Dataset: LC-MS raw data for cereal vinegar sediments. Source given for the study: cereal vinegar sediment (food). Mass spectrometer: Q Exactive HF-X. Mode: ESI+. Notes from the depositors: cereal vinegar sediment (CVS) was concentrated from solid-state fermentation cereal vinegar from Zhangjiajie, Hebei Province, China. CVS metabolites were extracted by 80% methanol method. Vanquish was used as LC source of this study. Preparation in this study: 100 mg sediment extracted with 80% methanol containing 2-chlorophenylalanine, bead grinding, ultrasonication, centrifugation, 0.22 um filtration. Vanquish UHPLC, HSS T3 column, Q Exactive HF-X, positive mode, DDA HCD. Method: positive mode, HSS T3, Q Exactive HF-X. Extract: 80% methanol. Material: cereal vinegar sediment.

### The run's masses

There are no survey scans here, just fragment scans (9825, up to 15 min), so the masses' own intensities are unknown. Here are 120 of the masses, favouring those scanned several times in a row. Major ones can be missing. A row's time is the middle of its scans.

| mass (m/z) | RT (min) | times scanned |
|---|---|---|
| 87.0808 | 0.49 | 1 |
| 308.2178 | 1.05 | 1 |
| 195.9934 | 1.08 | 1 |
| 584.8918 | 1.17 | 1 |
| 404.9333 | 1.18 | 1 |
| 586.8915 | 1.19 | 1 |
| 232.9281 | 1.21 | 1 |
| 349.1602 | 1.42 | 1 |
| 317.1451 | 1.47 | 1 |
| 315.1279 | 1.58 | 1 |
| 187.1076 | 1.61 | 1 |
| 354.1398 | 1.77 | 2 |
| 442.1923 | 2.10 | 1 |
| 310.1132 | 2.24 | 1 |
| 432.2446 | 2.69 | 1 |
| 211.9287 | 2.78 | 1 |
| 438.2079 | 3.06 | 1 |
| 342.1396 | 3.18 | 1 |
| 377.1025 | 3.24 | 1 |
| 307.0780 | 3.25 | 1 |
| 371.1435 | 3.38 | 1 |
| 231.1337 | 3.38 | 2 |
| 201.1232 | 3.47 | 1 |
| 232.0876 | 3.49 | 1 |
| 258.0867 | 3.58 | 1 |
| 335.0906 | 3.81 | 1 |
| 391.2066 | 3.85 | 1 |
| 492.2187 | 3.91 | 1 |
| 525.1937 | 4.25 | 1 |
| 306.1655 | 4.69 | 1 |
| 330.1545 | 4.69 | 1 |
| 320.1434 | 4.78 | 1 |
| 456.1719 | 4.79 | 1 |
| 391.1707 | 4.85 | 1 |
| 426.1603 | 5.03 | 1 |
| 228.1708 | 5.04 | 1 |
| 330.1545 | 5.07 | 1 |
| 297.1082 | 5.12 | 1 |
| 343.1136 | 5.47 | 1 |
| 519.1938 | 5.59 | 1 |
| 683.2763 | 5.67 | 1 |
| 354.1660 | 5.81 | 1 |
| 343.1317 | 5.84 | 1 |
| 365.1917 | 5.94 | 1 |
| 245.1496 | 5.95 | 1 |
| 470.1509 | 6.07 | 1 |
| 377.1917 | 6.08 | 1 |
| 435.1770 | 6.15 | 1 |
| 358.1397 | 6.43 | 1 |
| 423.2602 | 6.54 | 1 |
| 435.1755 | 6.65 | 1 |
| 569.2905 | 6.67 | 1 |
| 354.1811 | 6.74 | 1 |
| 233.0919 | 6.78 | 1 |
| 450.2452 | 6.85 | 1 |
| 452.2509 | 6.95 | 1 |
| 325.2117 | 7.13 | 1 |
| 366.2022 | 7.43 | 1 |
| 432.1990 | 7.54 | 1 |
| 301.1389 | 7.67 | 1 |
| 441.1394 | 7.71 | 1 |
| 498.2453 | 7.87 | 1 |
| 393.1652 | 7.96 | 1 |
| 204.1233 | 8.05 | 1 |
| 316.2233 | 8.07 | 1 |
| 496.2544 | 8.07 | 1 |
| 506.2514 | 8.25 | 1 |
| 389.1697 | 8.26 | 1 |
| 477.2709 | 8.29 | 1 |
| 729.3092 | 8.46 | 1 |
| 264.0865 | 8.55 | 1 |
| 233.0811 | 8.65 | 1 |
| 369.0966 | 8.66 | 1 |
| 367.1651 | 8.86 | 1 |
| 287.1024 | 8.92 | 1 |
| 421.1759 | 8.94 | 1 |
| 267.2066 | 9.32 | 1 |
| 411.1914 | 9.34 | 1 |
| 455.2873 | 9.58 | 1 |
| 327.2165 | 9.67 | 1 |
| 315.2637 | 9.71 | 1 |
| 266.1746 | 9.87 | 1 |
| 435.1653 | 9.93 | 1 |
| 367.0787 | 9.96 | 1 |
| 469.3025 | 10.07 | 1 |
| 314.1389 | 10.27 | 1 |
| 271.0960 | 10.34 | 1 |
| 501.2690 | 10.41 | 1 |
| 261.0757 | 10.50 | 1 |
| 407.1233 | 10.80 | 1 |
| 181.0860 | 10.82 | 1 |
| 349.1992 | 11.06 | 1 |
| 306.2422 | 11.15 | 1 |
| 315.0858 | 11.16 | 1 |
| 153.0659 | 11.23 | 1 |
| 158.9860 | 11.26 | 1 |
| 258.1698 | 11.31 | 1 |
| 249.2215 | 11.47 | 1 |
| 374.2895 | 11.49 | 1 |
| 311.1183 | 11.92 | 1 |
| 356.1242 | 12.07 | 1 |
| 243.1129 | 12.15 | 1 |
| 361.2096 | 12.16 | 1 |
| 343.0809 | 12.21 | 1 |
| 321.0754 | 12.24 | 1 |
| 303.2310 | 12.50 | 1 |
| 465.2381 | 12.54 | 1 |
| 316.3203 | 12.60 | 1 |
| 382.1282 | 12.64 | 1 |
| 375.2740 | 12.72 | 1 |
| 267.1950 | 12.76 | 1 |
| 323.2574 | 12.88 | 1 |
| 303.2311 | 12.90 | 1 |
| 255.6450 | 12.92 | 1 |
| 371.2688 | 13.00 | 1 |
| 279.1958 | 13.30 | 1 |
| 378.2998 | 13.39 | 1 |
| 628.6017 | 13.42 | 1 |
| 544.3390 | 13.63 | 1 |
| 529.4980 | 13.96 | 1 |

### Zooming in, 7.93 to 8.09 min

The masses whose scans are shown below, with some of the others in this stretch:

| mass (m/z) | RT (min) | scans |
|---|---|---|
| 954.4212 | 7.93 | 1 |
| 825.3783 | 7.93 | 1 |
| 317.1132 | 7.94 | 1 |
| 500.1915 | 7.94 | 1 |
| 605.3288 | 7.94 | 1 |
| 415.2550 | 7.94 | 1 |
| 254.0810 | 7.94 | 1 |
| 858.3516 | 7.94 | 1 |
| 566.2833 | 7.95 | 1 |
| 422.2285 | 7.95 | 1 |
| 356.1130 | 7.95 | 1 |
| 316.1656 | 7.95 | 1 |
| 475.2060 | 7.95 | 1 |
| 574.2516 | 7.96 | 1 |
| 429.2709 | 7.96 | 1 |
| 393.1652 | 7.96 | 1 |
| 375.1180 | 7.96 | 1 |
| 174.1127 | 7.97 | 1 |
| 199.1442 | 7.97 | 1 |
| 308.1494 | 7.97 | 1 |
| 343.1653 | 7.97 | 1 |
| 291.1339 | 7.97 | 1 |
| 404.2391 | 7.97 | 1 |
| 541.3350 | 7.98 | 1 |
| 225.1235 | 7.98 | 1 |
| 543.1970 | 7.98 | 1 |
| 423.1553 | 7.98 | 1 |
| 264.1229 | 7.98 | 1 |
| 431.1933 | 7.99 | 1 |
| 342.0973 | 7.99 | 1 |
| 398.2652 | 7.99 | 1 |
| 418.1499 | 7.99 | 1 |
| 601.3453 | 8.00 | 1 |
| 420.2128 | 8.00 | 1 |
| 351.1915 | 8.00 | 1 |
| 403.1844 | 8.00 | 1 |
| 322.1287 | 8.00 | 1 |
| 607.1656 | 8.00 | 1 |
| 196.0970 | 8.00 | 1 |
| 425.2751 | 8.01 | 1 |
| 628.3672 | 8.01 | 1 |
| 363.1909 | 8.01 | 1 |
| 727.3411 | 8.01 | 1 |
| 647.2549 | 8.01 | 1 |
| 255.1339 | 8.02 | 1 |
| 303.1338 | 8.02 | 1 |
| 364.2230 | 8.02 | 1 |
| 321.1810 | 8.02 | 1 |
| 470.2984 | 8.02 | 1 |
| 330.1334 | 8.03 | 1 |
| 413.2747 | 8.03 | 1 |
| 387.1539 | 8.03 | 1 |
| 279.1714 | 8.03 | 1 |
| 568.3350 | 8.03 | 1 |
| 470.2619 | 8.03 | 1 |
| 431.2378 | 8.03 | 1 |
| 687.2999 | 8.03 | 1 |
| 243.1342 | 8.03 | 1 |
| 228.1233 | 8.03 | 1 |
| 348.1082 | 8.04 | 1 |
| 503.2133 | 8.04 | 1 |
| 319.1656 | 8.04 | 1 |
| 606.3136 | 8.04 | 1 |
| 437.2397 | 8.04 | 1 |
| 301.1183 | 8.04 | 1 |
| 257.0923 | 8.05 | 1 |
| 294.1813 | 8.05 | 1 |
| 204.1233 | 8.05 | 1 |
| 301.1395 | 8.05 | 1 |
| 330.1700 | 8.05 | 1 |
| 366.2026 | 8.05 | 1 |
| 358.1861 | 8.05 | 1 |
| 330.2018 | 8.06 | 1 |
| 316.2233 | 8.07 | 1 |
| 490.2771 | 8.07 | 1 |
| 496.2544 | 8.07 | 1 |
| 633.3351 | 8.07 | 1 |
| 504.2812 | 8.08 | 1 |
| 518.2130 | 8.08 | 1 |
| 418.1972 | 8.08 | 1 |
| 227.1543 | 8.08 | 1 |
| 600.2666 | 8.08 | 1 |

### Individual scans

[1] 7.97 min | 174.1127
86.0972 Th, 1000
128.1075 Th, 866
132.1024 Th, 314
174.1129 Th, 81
The ion is C8H16NO3+.
Assigned peaks: 86.0972 = C5H12N+ (C3H4O3 lost); 128.1075 = C7H14NO+ (CH2O2 lost); 132.1024 = C6H14NO2+ (C2H2O lost); 174.1129 = C8H16NO3+ (precursor)

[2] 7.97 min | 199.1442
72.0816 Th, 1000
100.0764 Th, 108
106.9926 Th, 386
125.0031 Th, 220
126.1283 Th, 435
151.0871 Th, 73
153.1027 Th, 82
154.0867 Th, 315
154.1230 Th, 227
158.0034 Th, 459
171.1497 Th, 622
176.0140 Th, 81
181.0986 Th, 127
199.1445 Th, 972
C10H19N2O2+; most likely C10H18N2O2 as [M+H]+. No structure assigned.
Assigned peaks: 72.0816 = C4H10N+; 100.0764 = C5H10NO+ (C5H9NO lost); 126.1283 = C8H16N+ (C2H3NO2 lost); 151.0871 = C8H11N2O+; 153.1027 = C8H13N2O+ (C2H6O lost); 154.0867 = C8H12NO2+ (C2H7N lost); 154.1230 = C9H16NO+ (CH3NO lost); 171.1497 = C9H19N2O+ (CO lost); 199.1445 = C10H19N2O2+ (precursor)
Candidates for C10H18N2O2 [M+H]+, with the chance of each: 51% 3,6-Diisopropylpiperazine-2,5-dione, CC(C)C1NC(=O)C(C(C)C)NC1=O; 49% other

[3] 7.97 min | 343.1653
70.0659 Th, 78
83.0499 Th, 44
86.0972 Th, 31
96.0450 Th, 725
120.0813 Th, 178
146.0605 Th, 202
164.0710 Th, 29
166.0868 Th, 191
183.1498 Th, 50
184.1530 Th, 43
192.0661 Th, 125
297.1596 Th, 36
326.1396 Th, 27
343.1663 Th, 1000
C19H23N2O4+; most likely C19H22N2O4 as [M+H]+. No structure assigned.
Assigned peaks: 70.0659 = C4H8N+; 83.0499 = C5H7O+; 86.0972 = C5H12N+; 96.0450 = C5H6NO+; 120.0813 = C8H10N+; 146.0605 = C9H8NO+; 164.0710 = C9H10NO2+; 166.0868 = C9H12NO2+; 192.0661 = C10H10NO3+; 343.1663 = C19H23N2O4+ (precursor)

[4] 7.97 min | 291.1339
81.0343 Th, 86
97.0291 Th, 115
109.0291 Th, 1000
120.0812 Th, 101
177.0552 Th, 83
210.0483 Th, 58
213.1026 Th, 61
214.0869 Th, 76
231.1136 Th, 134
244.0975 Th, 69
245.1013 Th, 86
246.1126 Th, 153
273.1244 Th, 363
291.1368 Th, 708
The ion is C15H19N2O4+.
Assigned peaks: 81.0343 = C5H5O+; 97.0291 = C5H5O2+; 109.0291 = C6H5O2+; 120.0812 = C8H10N+; 177.0552 = C10H9O3+; 213.1026 = C13H13N2O+ (C2H6O3 lost); 214.0869 = C13H12NO2+ (C2H7NO2 lost); 231.1136 = C13H15N2O2+ (C2H4O2 lost); 244.0975 = C14H14NO3+ (CH5NO lost); 246.1126 = C14H16NO3+ (CH3NO lost); 273.1244 = C15H17N2O3+ (H2O lost); 291.1368 = C15H19N2O4+ (precursor)

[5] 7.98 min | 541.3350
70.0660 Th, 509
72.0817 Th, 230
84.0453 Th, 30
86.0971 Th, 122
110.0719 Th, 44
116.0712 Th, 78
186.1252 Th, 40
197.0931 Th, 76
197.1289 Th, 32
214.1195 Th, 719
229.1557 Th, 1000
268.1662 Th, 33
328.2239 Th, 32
C25H45N6O7+; most likely C25H44N6O7 as [M+H]+. No structure assigned.
Assigned peaks: 70.0660 = C4H8N+; 72.0817 = C4H10N+; 86.0971 = C5H12N+; 110.0719 = C5H8N3+; 116.0712 = C5H10NO2+; 186.1252 = C8H16N3O2+; 197.0931 = C9H13N2O3+; 214.1195 = C9H16N3O3+; 229.1557 = C11H21N2O3+

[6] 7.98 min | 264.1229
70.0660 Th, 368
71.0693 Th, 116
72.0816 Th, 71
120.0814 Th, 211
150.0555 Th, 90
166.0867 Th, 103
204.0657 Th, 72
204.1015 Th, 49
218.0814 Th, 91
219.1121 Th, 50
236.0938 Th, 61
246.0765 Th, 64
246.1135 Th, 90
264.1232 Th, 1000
The ion is C14H18NO4+.
Assigned peaks: 70.0660 = C4H8N+; 72.0816 = C4H10N+; 120.0814 = C8H10N+; 150.0555 = C8H8NO2+; 166.0867 = C9H12NO2+ (C5H6O2 lost); 204.0657 = C11H10NO3+ (C3H8O lost); 218.0814 = C12H12NO3+ (C2H6O lost); 236.0938 = C12H14NO4+ (C2H4 lost); 246.1135 = C14H16NO3+ (H2O lost); 264.1232 = C14H18NO4+ (precursor)

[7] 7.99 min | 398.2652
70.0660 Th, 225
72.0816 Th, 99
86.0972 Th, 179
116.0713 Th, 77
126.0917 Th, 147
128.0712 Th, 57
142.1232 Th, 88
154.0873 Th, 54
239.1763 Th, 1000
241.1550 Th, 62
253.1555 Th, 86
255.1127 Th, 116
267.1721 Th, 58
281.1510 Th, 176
C20H36N3O5+; most likely C20H35N3O5 as [M+H]+. No structure assigned.
Assigned peaks: 70.0660 = C4H8N+; 72.0816 = C4H10N+; 86.0972 = C5H12N+; 116.0713 = C5H10NO2+; 126.0917 = C7H12NO+; 128.0712 = C6H10NO2+; 142.1232 = C8H16NO+; 154.0873 = C8H12NO2+; 239.1763 = C13H23N2O2+; 241.1550 = C12H21N2O3+; 253.1555 = C13H21N2O3+; 267.1721 = C14H23N2O3+; 281.1510 = C14H21N2O4+

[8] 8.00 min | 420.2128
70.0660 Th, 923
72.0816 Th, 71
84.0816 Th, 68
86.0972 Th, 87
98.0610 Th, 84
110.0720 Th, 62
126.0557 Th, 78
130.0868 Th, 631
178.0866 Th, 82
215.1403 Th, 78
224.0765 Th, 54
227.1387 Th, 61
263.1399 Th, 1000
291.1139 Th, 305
C21H30N3O6+; most likely C21H29N3O6 as [M+H]+. No structure assigned.
Assigned peaks: 70.0660 = C4H8N+; 72.0816 = C4H10N+; 84.0816 = C5H10N+; 86.0972 = C5H12N+; 98.0610 = C5H8NO+; 110.0720 = C5H8N3+; 126.0557 = C6H8NO2+; 130.0868 = C6H12NO2+; 178.0866 = C10H12NO2+; 215.1403 = C10H19N2O3+; 263.1399 = C14H19N2O3+; 291.1139 = C18H15N2O2+

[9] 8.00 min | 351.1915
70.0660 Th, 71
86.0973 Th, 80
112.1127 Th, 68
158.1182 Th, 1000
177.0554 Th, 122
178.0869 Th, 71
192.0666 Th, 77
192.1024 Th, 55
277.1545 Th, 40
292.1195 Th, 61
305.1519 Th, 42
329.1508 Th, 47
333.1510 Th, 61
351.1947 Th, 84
C18H27N2O5+; most likely C18H26N2O5 as [M+H]+. No structure assigned.
Assigned peaks: 70.0660 = C4H8N+; 86.0973 = C5H12N+; 112.1127 = C7H14N+; 158.1182 = C8H16NO2+; 177.0554 = C10H9O3+; 178.0869 = C10H12NO2+; 192.0666 = C10H10NO3+; 192.1024 = C11H14NO2+; 292.1195 = C15H18NO5+ (C3H9N lost); 305.1519 = C16H21N2O4+ (C2H6O lost); 351.1947 = C18H27N2O5+ (precursor)

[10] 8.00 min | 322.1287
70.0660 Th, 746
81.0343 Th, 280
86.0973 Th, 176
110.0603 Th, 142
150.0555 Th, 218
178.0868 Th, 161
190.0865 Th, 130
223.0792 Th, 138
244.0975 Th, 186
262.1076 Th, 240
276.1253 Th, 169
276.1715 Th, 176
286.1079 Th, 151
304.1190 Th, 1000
C16H20NO6+; most likely C16H19NO6 as [M+H]+. No structure assigned.
Assigned peaks: 70.0660 = C4H8N+; 81.0343 = C5H5O+; 86.0973 = C5H12N+; 110.0603 = C6H8NO+; 150.0555 = C8H8NO2+; 178.0868 = C10H12NO2+; 190.0865 = C11H12NO2+; 244.0975 = C14H14NO3+ (C2H6O3 lost); 262.1076 = C14H16NO4+ (C2H4O2 lost); 276.1253 = C15H18NO4+ (CH2O2 lost); 286.1079 = C16H16NO4+ (2 H2O lost); 304.1190 = C16H18NO5+ (H2O lost)

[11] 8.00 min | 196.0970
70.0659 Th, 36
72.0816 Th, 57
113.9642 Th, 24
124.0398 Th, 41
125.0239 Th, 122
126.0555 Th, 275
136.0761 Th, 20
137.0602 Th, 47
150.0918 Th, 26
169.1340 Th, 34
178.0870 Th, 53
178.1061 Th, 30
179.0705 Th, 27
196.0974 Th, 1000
C10H14NO3+; most likely C10H13NO3 as [M+H]+. No structure assigned.
Assigned peaks: 70.0659 = C4H8N+; 72.0816 = C4H10N+; 124.0398 = C6H6NO2+ (C4H8O lost); 125.0239 = C6H5O3+ (C4H9N lost); 126.0555 = C6H8NO2+ (C4H6O lost); 136.0761 = C8H10NO+ (C2H4O2 lost); 137.0602 = C8H9O2+ (C2H5NO lost); 150.0918 = C9H12NO+ (CH2O2 lost); 178.0870 = C10H12NO2+ (H2O lost); 179.0705 = C10H11O3+ (NH3 lost); 196.0974 = C10H14NO3+ (precursor)

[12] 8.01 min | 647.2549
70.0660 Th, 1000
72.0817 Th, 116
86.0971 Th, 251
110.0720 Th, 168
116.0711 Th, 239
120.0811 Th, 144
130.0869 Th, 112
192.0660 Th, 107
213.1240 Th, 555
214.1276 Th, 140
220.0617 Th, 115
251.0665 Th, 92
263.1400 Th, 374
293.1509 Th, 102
Small ions: 130.0869 C6H12NO2+, 120.0811 C8H10N+, 116.0711 C5H10NO2+, 110.0720 C5H8N3+, 86.0971 C5H12N+, 72.0817 C4H10N+, 70.0660 C4H8N+. Commonly read as 110.0720 (histidine immonium), 86.0971 (leucine or isoleucine immonium), 70.0660 (proline immonium), though other structures fit.

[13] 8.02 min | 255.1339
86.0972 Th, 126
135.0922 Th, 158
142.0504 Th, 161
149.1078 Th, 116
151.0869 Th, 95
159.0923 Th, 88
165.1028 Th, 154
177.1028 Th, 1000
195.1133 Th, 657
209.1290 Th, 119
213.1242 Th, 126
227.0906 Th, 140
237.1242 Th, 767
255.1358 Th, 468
The ion is C12H19N2O4+.
Assigned peaks: 86.0972 = C5H12N+; 135.0922 = C8H11N2+; 142.0504 = C6H8NO3+; 149.1078 = C9H13N2+; 151.0869 = C8H11N2O+; 159.0923 = C10H11N2+; 165.1028 = C9H13N2O+ (C3H6O3 lost); 177.1028 = C10H13N2O+ (C2H6O3 lost); 195.1133 = C10H15N2O2+ (C2H4O2 lost); 209.1290 = C11H17N2O2+ (CH2O2 lost); 213.1242 = C10H17N2O3+ (C2H2O lost); 237.1242 = C12H17N2O3+ (H2O lost); 255.1358 = C12H19N2O4+ (precursor)

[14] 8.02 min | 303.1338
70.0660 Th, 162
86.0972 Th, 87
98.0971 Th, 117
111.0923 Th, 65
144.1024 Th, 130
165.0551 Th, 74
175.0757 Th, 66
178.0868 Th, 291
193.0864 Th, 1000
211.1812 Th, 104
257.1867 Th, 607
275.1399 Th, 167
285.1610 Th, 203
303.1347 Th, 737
C16H19N2O4+; most likely C16H18N2O4 as [M+H]+. No structure assigned.
Assigned peaks: 70.0660 = C4H8N+; 86.0972 = C5H12N+; 98.0971 = C6H12N+; 111.0923 = C6H11N2+; 144.1024 = C7H14NO2+; 165.0551 = C9H9O3+; 175.0757 = C11H11O2+; 178.0868 = C10H12NO2+; 193.0864 = C11H13O3+; 275.1399 = C15H19N2O3+ (CO lost); 303.1347 = C16H19N2O4+ (precursor)

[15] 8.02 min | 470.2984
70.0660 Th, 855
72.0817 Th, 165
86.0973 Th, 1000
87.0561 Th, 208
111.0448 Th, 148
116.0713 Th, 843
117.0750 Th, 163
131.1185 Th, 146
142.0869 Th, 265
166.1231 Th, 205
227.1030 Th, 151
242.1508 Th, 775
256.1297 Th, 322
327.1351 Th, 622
Small ions: 166.1231 C10H16NO+, 142.0869 C7H12NO2+, 131.1185 C6H15N2O+, 116.0713 C5H10NO2+, 111.0448 C6H7O2+, 87.0561 C3H7N2O+, 86.0973 C5H12N+, 72.0817 C4H10N+, 70.0660 C4H8N+. Commonly read as 86.0973 (leucine or isoleucine immonium), 70.0660 (proline immonium), though other structures fit.

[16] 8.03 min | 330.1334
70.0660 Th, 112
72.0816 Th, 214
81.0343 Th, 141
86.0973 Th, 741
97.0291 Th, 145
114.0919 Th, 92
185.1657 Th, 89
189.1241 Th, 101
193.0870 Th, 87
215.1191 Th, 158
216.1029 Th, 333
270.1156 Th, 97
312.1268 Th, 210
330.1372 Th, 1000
Small ions: 114.0919 C6H12NO+, 97.0291 C5H5O2+, 86.0973 C5H12N+, 81.0343 C5H5O+, 72.0816 C4H10N+, 70.0660 C4H8N+. Commonly read as 86.0973 (leucine or isoleucine immonium), 70.0660 (proline immonium), though other structures fit.

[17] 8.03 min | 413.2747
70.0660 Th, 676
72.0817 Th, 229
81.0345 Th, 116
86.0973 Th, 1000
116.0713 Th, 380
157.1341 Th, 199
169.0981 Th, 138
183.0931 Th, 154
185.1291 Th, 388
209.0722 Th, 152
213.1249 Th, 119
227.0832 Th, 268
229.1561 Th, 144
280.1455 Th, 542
C20H37N4O5+; most likely C20H36N4O5 as [M+H]+. No structure assigned.
Assigned peaks: 70.0660 = C4H8N+; 72.0817 = C4H10N+; 81.0345 = C5H5O+; 86.0973 = C5H12N+; 116.0713 = C5H10NO2+; 157.1341 = C8H17N2O+; 169.0981 = C8H13N2O2+; 183.0931 = C12H11N2+; 185.1291 = C9H17N2O2+; 209.0722 = C13H9N2O+; 213.1249 = C10H17N2O3+; 227.0832 = C13H11N2O2+; 229.1561 = C11H21N2O3+

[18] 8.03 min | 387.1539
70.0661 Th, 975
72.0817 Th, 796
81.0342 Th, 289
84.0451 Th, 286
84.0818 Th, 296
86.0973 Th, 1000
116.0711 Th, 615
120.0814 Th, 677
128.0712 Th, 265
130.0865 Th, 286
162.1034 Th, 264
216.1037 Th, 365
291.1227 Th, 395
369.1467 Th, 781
Small ions: 162.1034 C9H12N3+, 130.0865 C6H12NO2+, 128.0712 C6H10NO2+, 120.0814 C8H10N+, 116.0711 C5H10NO2+, 86.0973 C5H12N+, 84.0818 C5H10N+, 84.0451 C4H6NO+, 81.0342 C5H5O+, 72.0817 C4H10N+, 70.0661 C4H8N+. Commonly read as 120.0814 (phenylalanine immonium), 86.0973 (leucine or isoleucine immonium), 84.0818 (lysine or pipecolate immonium), though other structures fit.

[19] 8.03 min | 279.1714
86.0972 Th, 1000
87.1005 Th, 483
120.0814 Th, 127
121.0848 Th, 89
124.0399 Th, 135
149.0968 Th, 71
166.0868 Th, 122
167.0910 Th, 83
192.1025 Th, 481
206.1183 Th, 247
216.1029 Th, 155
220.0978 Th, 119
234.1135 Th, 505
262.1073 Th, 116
Small ions: 149.0968 C10H13O+, 124.0399 C6H6NO2+, 120.0814 C8H10N+, 86.0972 C5H12N+. Commonly read as 86.0972 (leucine or isoleucine immonium), though other structures fit.

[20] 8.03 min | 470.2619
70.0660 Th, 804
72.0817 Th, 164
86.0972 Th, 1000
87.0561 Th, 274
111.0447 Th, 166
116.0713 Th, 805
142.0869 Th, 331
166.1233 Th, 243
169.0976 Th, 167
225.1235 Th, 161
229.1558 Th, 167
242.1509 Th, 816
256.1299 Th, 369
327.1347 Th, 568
Small ions: 166.1233 C10H16NO+, 142.0869 C7H12NO2+, 116.0713 C5H10NO2+, 111.0447 C6H7O2+, 87.0561 C3H7N2O+, 86.0972 C5H12N+, 72.0817 C4H10N+, 70.0660 C4H8N+. Commonly read as 86.0972 (leucine or isoleucine immonium), 70.0660 (proline immonium), though other structures fit.

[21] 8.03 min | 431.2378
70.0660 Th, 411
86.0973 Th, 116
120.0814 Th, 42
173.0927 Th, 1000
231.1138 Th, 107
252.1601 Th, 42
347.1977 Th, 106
Formula candidates: C19H32N6NaO4+, score 0.58; C20H35N2O8+, score 0.22. Top candidate: [M+Na]+ of C19H32N6O4. Assuming C19H32N6NaO4+: assigned ions: 252.1601 C14H22NO3+, 231.1138 C13H15N2O2+, 173.0927 C7H13N2O3+, 120.0814 C8H10N+, 86.0973 C5H12N+, 70.0660 C4H8N+.

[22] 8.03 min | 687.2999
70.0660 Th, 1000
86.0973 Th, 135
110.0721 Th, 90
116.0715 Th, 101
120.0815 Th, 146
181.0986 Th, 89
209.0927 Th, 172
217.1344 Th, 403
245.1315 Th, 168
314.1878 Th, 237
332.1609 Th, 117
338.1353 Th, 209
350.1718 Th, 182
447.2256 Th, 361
Small ions: 120.0815 C8H10N+, 116.0715 C5H10NO2+, 110.0721 C5H8N3+, 86.0973 C5H12N+, 70.0660 C4H8N+. Commonly read as 70.0660 (proline immonium), though other structures fit.

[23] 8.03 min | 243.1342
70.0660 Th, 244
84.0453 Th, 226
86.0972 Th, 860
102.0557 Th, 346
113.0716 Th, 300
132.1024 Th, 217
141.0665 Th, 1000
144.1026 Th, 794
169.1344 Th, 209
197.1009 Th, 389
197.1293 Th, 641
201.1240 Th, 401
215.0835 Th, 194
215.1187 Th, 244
The ion is C11H19N2O4+.
Assigned peaks: 70.0660 = C4H8N+; 84.0453 = C4H6NO+; 86.0972 = C5H12N+; 102.0557 = C4H8NO2+; 113.0716 = C5H9N2O+; 132.1024 = C6H14NO2+; 141.0665 = C6H9N2O2+; 144.1026 = C7H14NO2+ (C4H5NO2 lost); 169.1344 = C9H17N2O+ (C2H2O3 lost); 197.1293 = C10H17N2O2+ (CH2O2 lost); 201.1240 = C9H17N2O3+ (C2H2O lost)

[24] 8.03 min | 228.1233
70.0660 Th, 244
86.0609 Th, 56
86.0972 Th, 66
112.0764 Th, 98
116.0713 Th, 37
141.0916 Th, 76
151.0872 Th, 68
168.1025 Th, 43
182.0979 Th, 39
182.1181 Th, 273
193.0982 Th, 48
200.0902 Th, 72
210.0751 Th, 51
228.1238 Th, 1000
C11H18NO4+; most likely C11H17NO4 as [M+H]+. No structure assigned. Likely class: Carboxylic acids and derivatives.
Assigned peaks: 70.0660 = C4H8N+; 86.0609 = C4H8NO+; 86.0972 = C5H12N+; 112.0764 = C6H10NO+; 116.0713 = C5H10NO2+; 141.0916 = C8H13O2+ (C3H5NO2 lost); 168.1025 = C9H14NO2+ (C2H4O2 lost); 182.1181 = C10H16NO2+ (CH2O2 lost); 228.1238 = C11H18NO4+ (precursor)

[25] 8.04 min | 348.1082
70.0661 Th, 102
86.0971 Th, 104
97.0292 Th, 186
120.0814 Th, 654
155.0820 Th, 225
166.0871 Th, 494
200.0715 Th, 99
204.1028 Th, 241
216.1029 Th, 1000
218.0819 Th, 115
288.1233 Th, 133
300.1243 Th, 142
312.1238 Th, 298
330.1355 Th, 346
C17H18NO7+; most likely C17H17NO7 as [M+H]+. No structure assigned.
Assigned peaks: 70.0661 = C4H8N+; 86.0971 = C5H12N+; 97.0292 = C5H5O2+; 120.0814 = C8H10N+; 166.0871 = C9H12NO2+; 200.0715 = C12H10NO2+; 204.1028 = C12H14NO2+; 216.1029 = C13H14NO2+; 218.0819 = C12H12NO3+

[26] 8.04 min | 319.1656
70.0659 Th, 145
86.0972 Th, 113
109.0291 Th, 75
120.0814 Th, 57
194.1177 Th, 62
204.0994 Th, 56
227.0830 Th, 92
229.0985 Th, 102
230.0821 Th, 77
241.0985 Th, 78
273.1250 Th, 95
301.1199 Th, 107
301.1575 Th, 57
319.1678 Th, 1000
C17H23N2O4+; most likely C17H22N2O4 as [M+H]+. No structure assigned.
Assigned peaks: 70.0659 = C4H8N+; 86.0972 = C5H12N+; 109.0291 = C6H5O2+; 120.0814 = C8H10N+; 194.1177 = C11H16NO2+; 229.0985 = C13H13N2O2+ (C4H10O2 lost); 230.0821 = C13H12NO3+ (C4H11NO lost); 241.0985 = C14H13N2O2+; 273.1250 = C15H17N2O3+ (C2H6O lost); 319.1678 = C17H23N2O4+ (precursor)

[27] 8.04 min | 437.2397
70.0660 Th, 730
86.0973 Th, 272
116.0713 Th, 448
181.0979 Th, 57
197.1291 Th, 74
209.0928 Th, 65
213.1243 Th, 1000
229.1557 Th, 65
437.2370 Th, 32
C21H33N4O6+; most likely C21H32N4O6 as [M+H]+. No structure assigned.
Assigned peaks: 70.0660 = C4H8N+; 86.0973 = C5H12N+; 116.0713 = C5H10NO2+; 181.0979 = C9H13N2O2+; 197.1291 = C10H17N2O2+; 209.0928 = C10H13N2O3+; 213.1243 = C10H17N2O3+; 229.1557 = C11H21N2O3+; 437.2370 = C21H33N4O6+ (precursor)
Candidates for C21H32N4O6 [M+H]+, with the chance of each: 7% CCC(C)C(NC(=O)C1CCC(=O)N1)C(=O)N1CCCC1C(=O)N1CCCC1C(=O)O (in silico); 4% CC(C)CC(NC(=O)C1CCC(=O)N1)C(=O)N1CCCC1C(=O)N1CCCC1C(=O)O (in silico); 89% other

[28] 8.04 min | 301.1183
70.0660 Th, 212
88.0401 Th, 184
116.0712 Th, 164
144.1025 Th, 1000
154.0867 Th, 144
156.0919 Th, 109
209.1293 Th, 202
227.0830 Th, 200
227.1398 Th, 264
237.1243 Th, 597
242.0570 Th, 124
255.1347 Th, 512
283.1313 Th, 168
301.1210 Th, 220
The ion is C16H17N2O4+. Another ion of the same compound would help confirm this.

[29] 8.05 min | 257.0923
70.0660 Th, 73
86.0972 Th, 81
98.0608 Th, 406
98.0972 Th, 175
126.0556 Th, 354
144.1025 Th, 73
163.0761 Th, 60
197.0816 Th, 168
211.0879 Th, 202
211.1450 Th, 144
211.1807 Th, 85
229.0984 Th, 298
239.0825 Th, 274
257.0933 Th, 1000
The ion is C14H13N2O3+.
Assigned peaks: 70.0660 = C4H8N+; 98.0608 = C5H8NO+; 126.0556 = C6H8NO2+; 163.0761 = C10H11O2+ (C4H2N2O lost); 211.0879 = C13H11N2O+ (CH2O2 lost); 229.0984 = C13H13N2O2+ (CO lost); 239.0825 = C14H11N2O2+ (H2O lost); 257.0933 = C14H13N2O3+ (precursor)

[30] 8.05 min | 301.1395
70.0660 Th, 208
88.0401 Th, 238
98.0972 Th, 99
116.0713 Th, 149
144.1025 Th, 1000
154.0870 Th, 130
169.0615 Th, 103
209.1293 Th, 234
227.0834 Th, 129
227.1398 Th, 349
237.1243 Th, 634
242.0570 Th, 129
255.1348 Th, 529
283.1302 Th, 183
C13H21N2O6+; most likely C13H20N2O6 as [M+H]+. No structure assigned. Likely class: Carboxylic acids and derivatives.
Assigned peaks: 70.0660 = C4H8N+; 88.0401 = C3H6NO2+; 98.0972 = C6H12N+; 116.0713 = C5H10NO2+; 144.1025 = C7H14NO2+; 154.0870 = C8H12NO2+; 169.0615 = C7H9N2O3+; 209.1293 = C11H17N2O2+ (C2H4O4 lost); 227.1398 = C11H19N2O3+ (C2H2O3 lost); 237.1243 = C12H17N2O3+ (CH2O2 + H2O lost); 255.1348 = C12H19N2O4+ (CH2O2 lost); 283.1302 = C13H19N2O5+ (H2O lost)

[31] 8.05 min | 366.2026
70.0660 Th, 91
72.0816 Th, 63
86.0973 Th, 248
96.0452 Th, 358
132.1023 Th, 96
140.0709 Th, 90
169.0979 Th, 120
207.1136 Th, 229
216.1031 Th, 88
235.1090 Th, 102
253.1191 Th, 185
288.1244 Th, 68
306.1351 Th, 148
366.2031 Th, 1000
Ion formula probably C18H28N3O5+.
Assigned peaks: 70.0660 = C4H8N+; 72.0816 = C4H10N+; 86.0973 = C5H12N+; 96.0452 = C5H6NO+; 132.1023 = C6H14NO2+; 140.0709 = C7H10NO2+; 169.0979 = C8H13N2O2+; 207.1136 = C11H15N2O2+; 216.1031 = C13H14NO2+; 235.1090 = C12H15N2O3+; 253.1191 = C12H17N2O4+; 288.1244 = C16H18NO4+; 306.1351 = C16H20NO5+ (C2H8N2 lost); 366.2031 = C18H28N3O5+ (precursor)
Candidates for C18H27N3O5 [M+H]+, with the chance of each: 14% Leu-Ser-Phe, CC(C)CC(N)C(=O)NC(CO)C(=O)NC(Cc1ccccc1)C(=O)O; 10% Ser-Phe-Ile, CCC(C)C(NC(=O)C(Cc1ccccc1)NC(=O)C(N)CO)C(=O)O; 6% Ile-Ser-Phe, CCC(C)C(N)C(=O)NC(CO)C(=O)NC(Cc1ccccc1)C(=O)O; 5% Ser-Phe-Leu, CC(C)CC(NC(=O)C(Cc1ccccc1)NC(=O)C(N)CO)C(=O)O; 4% Ala-Tyr-Ile, CCC(C)C(NC(=O)C(Cc1ccc(O)cc1)NC(=O)C(C)N)C(=O)O; 61% other

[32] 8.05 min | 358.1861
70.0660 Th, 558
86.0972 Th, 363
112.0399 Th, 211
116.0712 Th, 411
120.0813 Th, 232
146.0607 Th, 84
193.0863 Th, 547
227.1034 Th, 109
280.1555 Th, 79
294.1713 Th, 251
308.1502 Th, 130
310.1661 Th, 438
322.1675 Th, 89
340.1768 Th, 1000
Ion formula probably C17H28NO7+.
Assigned peaks: 70.0660 = C4H8N+; 86.0972 = C5H12N+; 112.0399 = C5H6NO2+; 116.0712 = C5H10NO2+; 120.0813 = C8H10N+; 146.0607 = C9H8NO+; 193.0863 = C11H13O3+; 280.1555 = C15H22NO4+ (C2H6O3 lost); 294.1713 = C16H24NO4+ (CH2O2 + H2O lost); 308.1502 = C16H22NO5+; 310.1661 = C16H24NO5+ (CH4O2 lost); 322.1675 = C17H24NO5+ (2 H2O lost); 340.1768 = C17H26NO6+ (H2O lost)

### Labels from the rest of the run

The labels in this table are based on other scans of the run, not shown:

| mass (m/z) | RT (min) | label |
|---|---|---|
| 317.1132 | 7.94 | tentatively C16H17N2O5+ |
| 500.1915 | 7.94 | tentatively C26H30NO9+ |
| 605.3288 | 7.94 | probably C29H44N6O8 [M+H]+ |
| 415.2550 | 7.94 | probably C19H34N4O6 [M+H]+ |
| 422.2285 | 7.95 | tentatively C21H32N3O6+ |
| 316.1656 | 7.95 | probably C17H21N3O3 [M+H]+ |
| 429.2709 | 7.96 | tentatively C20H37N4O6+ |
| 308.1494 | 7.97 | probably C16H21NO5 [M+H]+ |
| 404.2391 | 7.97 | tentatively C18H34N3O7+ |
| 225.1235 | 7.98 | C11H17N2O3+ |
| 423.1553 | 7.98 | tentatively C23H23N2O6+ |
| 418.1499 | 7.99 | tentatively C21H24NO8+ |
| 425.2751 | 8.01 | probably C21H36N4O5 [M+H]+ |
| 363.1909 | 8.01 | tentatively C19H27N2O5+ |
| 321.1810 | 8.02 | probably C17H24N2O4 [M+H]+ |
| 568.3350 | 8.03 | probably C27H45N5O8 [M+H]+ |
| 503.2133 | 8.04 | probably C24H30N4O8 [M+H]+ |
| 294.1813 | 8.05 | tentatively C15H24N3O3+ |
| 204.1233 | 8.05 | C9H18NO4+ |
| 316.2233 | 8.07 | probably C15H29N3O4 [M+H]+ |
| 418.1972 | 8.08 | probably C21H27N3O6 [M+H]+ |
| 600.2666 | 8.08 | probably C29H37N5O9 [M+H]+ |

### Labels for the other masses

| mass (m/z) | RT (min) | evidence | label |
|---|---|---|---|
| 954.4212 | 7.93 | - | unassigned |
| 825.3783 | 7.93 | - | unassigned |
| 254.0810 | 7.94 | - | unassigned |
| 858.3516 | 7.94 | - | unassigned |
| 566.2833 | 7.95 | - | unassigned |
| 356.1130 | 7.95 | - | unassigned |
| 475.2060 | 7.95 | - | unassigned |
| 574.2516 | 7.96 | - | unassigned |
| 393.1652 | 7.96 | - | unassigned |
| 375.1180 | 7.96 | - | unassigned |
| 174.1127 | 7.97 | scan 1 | C8H16NO3+ |
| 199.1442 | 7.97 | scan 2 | probably C10H18N2O2 [M+H]+ |
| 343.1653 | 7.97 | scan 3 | probably C19H22N2O4 [M+H]+ |
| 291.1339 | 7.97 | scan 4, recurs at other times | C15H19N2O4+ (perhaps background, or a peak's tail) |
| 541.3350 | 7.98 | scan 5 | probably C25H44N6O7 [M+H]+ |
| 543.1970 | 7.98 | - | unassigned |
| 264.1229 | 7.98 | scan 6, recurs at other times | C14H18NO4+ (perhaps background, or a peak's tail) |
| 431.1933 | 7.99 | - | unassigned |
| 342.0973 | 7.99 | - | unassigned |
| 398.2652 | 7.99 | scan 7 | probably C20H35N3O5 [M+H]+ |
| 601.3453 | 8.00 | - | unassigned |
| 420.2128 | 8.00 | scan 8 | probably C21H29N3O6 [M+H]+ |
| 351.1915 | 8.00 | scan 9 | probably C18H26N2O5 [M+H]+ |
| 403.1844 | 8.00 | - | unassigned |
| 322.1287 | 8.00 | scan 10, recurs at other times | probably C16H19NO6 [M+H]+ (perhaps background, or a peak's tail) |
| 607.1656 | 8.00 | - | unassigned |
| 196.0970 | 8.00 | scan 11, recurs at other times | probably C10H13NO3 [M+H]+ (perhaps background, or a peak's tail) |
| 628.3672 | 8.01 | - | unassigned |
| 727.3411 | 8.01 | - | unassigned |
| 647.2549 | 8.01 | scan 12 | unassigned |
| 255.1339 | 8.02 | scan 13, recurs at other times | C12H19N2O4+ (perhaps background, or a peak's tail) |
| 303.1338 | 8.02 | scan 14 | probably C16H18N2O4 [M+H]+ |
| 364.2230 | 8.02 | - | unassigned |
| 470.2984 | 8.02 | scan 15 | unassigned |
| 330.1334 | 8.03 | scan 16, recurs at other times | unassigned (perhaps background, or a peak's tail) |
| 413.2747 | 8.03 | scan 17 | probably C20H36N4O5 [M+H]+ |
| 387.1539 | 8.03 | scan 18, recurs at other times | unassigned (perhaps background, or a peak's tail) |
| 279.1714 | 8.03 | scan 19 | unassigned |
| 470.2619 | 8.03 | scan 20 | unassigned |
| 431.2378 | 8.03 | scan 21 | unassigned |
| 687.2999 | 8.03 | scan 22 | unassigned |
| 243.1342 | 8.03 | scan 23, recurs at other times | C11H19N2O4+ (perhaps background, or a peak's tail) |
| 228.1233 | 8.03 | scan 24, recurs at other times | probably C11H17NO4 [M+H]+ (perhaps background, or a peak's tail) |
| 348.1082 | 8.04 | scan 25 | probably C17H17NO7 [M+H]+ |
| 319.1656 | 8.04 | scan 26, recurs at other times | probably C17H22N2O4 [M+H]+ (perhaps background, or a peak's tail) |
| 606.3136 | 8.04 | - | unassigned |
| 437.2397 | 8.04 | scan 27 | probably C21H32N4O6 [M+H]+ |
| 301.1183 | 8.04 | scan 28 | probably C16H17N2O4+ |
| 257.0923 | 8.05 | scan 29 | C14H13N2O3+ |
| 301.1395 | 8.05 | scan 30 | probably C13H20N2O6 [M+H]+ |
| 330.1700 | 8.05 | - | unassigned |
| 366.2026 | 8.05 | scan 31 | tentatively C18H28N3O5+ |
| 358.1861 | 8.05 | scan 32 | tentatively C17H28NO7+ |
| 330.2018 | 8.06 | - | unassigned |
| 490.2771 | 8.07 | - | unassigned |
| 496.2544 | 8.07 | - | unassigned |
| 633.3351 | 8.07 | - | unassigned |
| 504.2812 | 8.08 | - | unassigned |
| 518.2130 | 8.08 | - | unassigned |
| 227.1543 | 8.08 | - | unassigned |